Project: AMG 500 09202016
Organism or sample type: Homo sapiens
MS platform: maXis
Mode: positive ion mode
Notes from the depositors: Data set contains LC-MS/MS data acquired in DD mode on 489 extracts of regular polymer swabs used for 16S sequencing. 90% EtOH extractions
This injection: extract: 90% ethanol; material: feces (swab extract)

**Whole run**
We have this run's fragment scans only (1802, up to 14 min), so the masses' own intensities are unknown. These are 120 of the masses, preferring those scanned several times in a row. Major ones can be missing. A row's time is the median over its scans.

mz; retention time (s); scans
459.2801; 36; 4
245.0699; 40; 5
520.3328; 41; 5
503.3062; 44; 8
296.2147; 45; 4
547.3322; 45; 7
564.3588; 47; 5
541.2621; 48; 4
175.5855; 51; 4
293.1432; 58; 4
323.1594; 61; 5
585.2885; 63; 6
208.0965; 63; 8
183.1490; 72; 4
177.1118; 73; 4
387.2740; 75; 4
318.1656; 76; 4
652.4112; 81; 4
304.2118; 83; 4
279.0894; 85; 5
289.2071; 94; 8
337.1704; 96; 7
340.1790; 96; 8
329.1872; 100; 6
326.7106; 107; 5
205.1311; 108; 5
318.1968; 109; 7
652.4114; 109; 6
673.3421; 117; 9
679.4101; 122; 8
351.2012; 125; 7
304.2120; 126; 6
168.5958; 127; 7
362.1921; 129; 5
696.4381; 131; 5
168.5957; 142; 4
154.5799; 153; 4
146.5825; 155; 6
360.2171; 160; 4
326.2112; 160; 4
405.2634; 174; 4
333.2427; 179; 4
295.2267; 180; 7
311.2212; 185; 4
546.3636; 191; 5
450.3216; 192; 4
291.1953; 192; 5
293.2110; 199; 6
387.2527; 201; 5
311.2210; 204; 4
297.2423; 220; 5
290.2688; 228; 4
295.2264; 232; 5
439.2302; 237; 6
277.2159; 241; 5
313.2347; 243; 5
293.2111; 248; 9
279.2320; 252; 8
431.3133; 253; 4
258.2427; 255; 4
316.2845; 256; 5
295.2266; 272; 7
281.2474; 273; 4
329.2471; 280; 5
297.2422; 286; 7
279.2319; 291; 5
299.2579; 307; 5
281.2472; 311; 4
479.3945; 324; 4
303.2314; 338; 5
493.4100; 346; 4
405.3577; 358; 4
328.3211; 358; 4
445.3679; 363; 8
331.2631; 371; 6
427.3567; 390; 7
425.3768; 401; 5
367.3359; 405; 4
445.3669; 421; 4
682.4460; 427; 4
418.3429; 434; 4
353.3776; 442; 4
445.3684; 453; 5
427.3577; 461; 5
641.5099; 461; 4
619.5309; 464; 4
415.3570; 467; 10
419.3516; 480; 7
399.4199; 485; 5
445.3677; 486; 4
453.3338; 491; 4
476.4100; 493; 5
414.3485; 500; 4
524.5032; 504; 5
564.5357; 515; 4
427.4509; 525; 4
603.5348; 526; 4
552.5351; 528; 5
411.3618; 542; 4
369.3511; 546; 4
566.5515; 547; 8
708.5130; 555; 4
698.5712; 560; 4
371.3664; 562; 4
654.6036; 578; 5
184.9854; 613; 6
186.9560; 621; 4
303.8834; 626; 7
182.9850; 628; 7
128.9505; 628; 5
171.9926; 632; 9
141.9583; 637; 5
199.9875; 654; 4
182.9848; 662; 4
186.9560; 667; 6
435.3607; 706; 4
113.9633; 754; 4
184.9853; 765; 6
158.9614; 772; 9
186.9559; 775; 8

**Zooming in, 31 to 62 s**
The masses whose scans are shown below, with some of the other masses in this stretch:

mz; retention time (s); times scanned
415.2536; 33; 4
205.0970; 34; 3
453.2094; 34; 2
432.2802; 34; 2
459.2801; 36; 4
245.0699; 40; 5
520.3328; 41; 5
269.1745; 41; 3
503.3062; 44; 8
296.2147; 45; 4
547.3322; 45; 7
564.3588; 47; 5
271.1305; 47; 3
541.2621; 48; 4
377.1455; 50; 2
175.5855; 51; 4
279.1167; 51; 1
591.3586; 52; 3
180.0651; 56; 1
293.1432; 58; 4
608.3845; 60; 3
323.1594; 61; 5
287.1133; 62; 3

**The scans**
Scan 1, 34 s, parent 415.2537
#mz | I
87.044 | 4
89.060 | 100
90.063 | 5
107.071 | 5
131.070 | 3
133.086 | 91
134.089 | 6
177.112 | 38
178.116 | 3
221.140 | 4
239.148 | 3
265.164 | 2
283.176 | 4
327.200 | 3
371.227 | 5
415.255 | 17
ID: [M+H]+ of Nonaethylene glycol (C18H38O10); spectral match. O(CCO)CCOCCOCCOCCOCCOCCOCCOCCO

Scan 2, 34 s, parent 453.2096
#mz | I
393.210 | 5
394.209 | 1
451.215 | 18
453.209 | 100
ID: Appears at about the same time as scan 1, and together they fit one molecule, C18H38O10, as [M+H]+ there and [M+K]+ here. That would make the ion C18H38KO10+.

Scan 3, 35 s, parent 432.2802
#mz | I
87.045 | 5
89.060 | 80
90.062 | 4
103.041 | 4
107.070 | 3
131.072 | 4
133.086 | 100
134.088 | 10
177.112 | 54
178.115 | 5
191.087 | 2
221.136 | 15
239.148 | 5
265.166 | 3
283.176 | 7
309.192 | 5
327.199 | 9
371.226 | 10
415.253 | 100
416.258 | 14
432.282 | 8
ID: Appears at about the same time as scan 1, and together they fit one molecule, C18H38O10, as [M+H]+ there and [M+NH4]+ here. [M+NH4]+ of C18H38O10, probably Nonaethylene glycol, OCCOCCOCCOCCOCCOCCOCCOCCOCCO. (p = 0.85). Likely class: Organooxygen compounds.
Structure candidates for C18H38O10 [M+NH4]+, most likely first: 0.85 Nonaethylene glycol, OCCOCCOCCOCCOCCOCCOCCOCCOCCO | 0.15 something else

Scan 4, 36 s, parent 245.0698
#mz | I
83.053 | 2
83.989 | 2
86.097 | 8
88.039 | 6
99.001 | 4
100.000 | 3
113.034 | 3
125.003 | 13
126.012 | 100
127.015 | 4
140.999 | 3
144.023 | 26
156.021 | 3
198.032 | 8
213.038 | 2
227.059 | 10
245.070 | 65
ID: Best ion formula, uncertain: C8H13N4O3S+. (p = 0.60).
Structure candidates for C8H12N4O3S [M+H]+, most likely first: 0.29 CON=C(C(=O)NCCO)c1csc(N)n1 | 0.71 something else

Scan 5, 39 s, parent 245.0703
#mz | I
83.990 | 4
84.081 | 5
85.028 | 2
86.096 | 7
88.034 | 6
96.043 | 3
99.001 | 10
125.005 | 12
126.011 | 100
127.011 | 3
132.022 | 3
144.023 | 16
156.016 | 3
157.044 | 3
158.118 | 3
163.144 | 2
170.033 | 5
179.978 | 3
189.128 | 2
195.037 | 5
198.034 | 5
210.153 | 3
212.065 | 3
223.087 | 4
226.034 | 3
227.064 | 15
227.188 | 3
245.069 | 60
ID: Best ion formula, uncertain: C8H13N4O3S+. (p = 0.60).
Structure candidates for C8H12N4O3S [M+H]+, most likely first: 0.29 CON=C(C(=O)NCCO)c1csc(N)n1 | 0.71 something else

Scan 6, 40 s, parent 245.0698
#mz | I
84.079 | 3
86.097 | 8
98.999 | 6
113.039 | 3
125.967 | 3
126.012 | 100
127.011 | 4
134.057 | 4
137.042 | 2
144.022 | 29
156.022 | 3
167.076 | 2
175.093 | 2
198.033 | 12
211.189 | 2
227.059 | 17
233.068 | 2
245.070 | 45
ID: Formula candidates: C8H13N4O3S+ 0.26. Mass differences fit H2O to 227.059.

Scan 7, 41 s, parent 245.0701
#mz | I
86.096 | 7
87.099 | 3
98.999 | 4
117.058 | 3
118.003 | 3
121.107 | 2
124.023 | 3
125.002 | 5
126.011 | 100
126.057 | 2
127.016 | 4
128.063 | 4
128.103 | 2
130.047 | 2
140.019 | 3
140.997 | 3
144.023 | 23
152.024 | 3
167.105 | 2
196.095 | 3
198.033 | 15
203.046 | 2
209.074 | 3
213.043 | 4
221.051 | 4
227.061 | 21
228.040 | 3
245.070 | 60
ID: Best ion formula, uncertain: C8H13N4O3S+. (p = 0.60).
Structure candidates for C8H12N4O3S [M+H]+, most likely first: 0.29 CON=C(C(=O)NCCO)c1csc(N)n1 | 0.71 something else

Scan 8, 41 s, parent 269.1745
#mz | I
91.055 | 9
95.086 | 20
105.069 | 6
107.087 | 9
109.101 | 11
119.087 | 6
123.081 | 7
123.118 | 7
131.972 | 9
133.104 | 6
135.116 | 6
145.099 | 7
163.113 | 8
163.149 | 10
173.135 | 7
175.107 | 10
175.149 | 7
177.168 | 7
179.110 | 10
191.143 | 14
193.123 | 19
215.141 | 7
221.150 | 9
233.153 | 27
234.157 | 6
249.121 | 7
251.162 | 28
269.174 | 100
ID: Ion formula C15H25O4+; adduct and structure open.

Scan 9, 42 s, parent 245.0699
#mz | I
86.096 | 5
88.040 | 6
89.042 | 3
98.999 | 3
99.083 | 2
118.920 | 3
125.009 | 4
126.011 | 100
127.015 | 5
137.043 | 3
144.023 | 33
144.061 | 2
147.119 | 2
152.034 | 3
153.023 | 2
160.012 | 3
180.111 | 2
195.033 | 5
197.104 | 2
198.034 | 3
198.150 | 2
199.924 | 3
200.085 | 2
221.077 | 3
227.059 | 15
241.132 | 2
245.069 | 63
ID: Best ion formula, uncertain: C8H13N4O3S+. (p = 0.60).
Structure candidates for C8H12N4O3S [M+H]+, most likely first: 0.29 CON=C(C(=O)NCCO)c1csc(N)n1 | 0.71 something else

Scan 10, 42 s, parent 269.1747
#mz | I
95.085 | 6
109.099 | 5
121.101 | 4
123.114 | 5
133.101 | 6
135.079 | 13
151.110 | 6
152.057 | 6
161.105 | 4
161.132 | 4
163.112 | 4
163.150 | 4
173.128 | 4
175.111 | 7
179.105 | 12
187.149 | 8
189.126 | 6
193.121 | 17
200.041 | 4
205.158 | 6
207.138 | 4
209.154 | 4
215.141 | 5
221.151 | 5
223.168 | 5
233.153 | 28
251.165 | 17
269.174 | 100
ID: Ion formula C15H25O4+; adduct and structure open. A better scan would help confirm this. (p = 0.97)

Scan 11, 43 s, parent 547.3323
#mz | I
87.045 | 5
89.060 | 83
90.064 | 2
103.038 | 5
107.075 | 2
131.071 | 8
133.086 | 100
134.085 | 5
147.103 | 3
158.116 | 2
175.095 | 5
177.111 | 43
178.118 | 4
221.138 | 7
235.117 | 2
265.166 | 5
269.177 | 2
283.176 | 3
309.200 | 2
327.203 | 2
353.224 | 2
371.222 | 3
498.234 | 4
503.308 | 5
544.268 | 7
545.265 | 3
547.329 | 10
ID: Tentatively dodecaethylene glycol, OCCOCCOCCOCCOCCOCCOCCOCCOCCOCCOCCOCCO (C24H50O13, [M+H]+). (p = 0.69). Likely class: Organooxygen compounds.
Structure candidates for C24H50O13 [M+H]+, most likely first: 0.69 dodecaethylene glycol, OCCOCCOCCOCCOCCOCCOCCOCCOCCOCCOCCOCCO | 0.31 something else

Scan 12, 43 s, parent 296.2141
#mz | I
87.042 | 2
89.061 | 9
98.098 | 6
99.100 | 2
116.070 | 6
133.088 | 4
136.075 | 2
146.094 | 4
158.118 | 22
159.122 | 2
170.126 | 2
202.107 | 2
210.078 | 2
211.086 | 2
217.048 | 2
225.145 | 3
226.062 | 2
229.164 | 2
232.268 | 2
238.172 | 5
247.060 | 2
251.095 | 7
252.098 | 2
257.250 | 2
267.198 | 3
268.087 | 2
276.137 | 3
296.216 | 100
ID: No annotation.

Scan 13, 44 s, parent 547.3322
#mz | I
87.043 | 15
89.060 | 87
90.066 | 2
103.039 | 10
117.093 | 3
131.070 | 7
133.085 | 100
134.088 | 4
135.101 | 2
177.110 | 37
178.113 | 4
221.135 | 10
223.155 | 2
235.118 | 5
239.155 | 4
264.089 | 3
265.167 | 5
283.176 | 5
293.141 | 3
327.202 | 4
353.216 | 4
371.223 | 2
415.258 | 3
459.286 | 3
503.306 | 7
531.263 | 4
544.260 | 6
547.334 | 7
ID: Tentatively dodecaethylene glycol, OCCOCCOCCOCCOCCOCCOCCOCCOCCOCCOCCOCCO (C24H50O13, [M+H]+). (p = 0.69). Likely class: Organooxygen compounds.
Structure candidates for C24H50O13 [M+H]+, most likely first: 0.69 dodecaethylene glycol, OCCOCCOCCOCCOCCOCCOCCOCCOCCOCCOCCOCCO | 0.31 something else

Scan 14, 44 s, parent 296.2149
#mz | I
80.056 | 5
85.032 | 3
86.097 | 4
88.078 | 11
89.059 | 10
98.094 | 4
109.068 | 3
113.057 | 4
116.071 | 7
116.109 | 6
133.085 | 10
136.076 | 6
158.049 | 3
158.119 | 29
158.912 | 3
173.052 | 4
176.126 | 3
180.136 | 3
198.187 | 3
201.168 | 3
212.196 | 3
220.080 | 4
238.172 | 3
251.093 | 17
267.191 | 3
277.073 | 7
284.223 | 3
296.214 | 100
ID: By mass alone: 89.059 C4H9O2+, 86.097 C5H12N+. Commonly read as 89.059 (polyethylene glycol unit), though other structures fit.

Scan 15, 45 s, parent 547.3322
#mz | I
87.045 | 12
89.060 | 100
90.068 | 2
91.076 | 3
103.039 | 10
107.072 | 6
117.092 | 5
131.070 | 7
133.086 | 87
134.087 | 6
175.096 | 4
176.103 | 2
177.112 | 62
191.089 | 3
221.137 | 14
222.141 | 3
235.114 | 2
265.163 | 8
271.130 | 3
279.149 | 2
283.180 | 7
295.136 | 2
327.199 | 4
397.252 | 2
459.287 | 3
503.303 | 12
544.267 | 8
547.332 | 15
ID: Tentatively dodecaethylene glycol, OCCOCCOCCOCCOCCOCCOCCOCCOCCOCCOCCOCCO (C24H50O13, [M+H]+). (p = 0.69).
Structure candidates for C24H50O13 [M+H]+, most likely first: 0.69 dodecaethylene glycol, OCCOCCOCCOCCOCCOCCOCCOCCOCCOCCOCCOCCO | 0.31 something else

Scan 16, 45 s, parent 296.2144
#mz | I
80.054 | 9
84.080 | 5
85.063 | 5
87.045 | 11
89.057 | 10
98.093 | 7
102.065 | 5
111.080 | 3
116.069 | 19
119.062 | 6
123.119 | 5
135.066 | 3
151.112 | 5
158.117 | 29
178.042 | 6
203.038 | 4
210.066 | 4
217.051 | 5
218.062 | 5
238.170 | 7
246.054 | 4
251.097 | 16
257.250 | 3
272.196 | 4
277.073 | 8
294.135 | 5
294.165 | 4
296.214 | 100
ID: By mass alone: 84.080 C5H10N+. Commonly read as 84.080 (lysine or pipecolate immonium), though other structures fit.

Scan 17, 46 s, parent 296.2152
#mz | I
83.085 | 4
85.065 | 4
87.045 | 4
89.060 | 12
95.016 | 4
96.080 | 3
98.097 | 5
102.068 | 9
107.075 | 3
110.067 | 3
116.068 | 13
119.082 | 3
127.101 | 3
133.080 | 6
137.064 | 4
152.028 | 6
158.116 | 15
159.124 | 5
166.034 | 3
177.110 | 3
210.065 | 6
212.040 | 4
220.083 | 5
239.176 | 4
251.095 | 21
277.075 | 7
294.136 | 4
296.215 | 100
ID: By mass alone: 159.124 C6H15N4O+, 98.097 C6H12N+, 89.060 C4H9O2+, 85.065 C5H9O+, 83.085 C6H11+. Commonly read as 89.060 (polyethylene glycol unit), though other structures fit.

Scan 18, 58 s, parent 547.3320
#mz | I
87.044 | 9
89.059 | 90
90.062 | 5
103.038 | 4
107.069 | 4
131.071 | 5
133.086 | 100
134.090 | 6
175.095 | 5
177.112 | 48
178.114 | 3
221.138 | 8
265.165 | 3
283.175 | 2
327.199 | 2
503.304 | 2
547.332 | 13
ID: [M+H]+ of C24H50O13, probably dodecaethylene glycol, OCCOCCOCCOCCOCCOCCOCCOCCOCCOCCOCCOCCO. (p = 0.71). Likely class: Organooxygen compounds.
Structure candidates for C24H50O13 [M+H]+, most likely first: 0.71 dodecaethylene glycol, OCCOCCOCCOCCOCCOCCOCCOCCOCCOCCOCCOCCO | 0.29 something else

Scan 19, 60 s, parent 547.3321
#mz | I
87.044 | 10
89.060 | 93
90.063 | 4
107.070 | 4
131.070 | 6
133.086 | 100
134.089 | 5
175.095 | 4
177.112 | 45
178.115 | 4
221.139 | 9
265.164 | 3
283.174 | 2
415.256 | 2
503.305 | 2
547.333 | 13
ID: [M+H]+ of C24H50O13, probably dodecaethylene glycol, OCCOCCOCCOCCOCCOCCOCCOCCOCCOCCOCCOCCO. (p = 0.70).
Structure candidates for C24H50O13 [M+H]+, most likely first: 0.70 dodecaethylene glycol, OCCOCCOCCOCCOCCOCCOCCOCCOCCOCCOCCOCCO | 0.30 something else

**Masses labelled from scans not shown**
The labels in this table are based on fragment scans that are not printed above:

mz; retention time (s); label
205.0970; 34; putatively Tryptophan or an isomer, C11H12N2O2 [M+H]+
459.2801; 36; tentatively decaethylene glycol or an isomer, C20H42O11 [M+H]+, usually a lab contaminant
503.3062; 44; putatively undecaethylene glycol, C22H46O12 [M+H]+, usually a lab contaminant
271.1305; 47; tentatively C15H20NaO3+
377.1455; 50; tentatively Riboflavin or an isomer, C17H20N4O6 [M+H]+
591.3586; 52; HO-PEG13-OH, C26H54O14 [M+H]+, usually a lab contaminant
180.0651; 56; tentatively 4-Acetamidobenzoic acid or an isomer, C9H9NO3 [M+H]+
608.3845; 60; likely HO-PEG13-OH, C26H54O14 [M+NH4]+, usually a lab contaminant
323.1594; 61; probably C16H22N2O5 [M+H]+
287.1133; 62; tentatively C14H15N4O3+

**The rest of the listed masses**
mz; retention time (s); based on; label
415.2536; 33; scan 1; putatively Nonaethylene glycol, C18H38O10 [M+H]+, usually a lab contaminant
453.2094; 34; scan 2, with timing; probably [M+K]+ of the molecule that gives 415.2536 (putatively Nonaethylene glycol), usually a lab contaminant
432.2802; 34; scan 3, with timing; probably [M+NH4]+ of the molecule that gives 415.2536 (putatively Nonaethylene glycol), usually a lab contaminant
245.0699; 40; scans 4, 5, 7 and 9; tentatively C8H13N4O3S+
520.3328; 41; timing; probably [M+NH4]+ of the molecule that gives 503.3062 (putatively undecaethylene glycol), usually a lab contaminant
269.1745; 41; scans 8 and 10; probably C15H25O4+
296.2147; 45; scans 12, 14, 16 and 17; unknown
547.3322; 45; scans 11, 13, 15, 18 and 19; likely dodecaethylene glycol, C24H50O13 [M+H]+, usually a lab contaminant
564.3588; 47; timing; probably [M+NH4]+ of the molecule that gives 547.3322 (likely dodecaethylene glycol), usually a lab contaminant
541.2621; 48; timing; probably [M+K]+ of the molecule that gives 503.3062 (putatively undecaethylene glycol), usually a lab contaminant
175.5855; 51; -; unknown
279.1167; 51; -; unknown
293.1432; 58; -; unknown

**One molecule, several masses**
- At 33 s, 3 masses probably come from one molecule, putatively Nonaethylene glycol (C18H38O10), usually a lab contaminant: 415.2536 [M+H]+, 432.2802 [M+NH4]+ and 453.2094 [M+K]+.
- At 44 s, 3 masses probably come from one molecule, putatively undecaethylene glycol (C22H46O12), usually a lab contaminant: 503.3062 [M+H]+, 520.3328 [M+NH4]+ and 541.2621 [M+K]+.
- At 45 s, 2 masses probably come from one molecule, likely dodecaethylene glycol (C24H50O13), usually a lab contaminant: 547.3322 [M+H]+ and 564.3588 [M+NH4]+.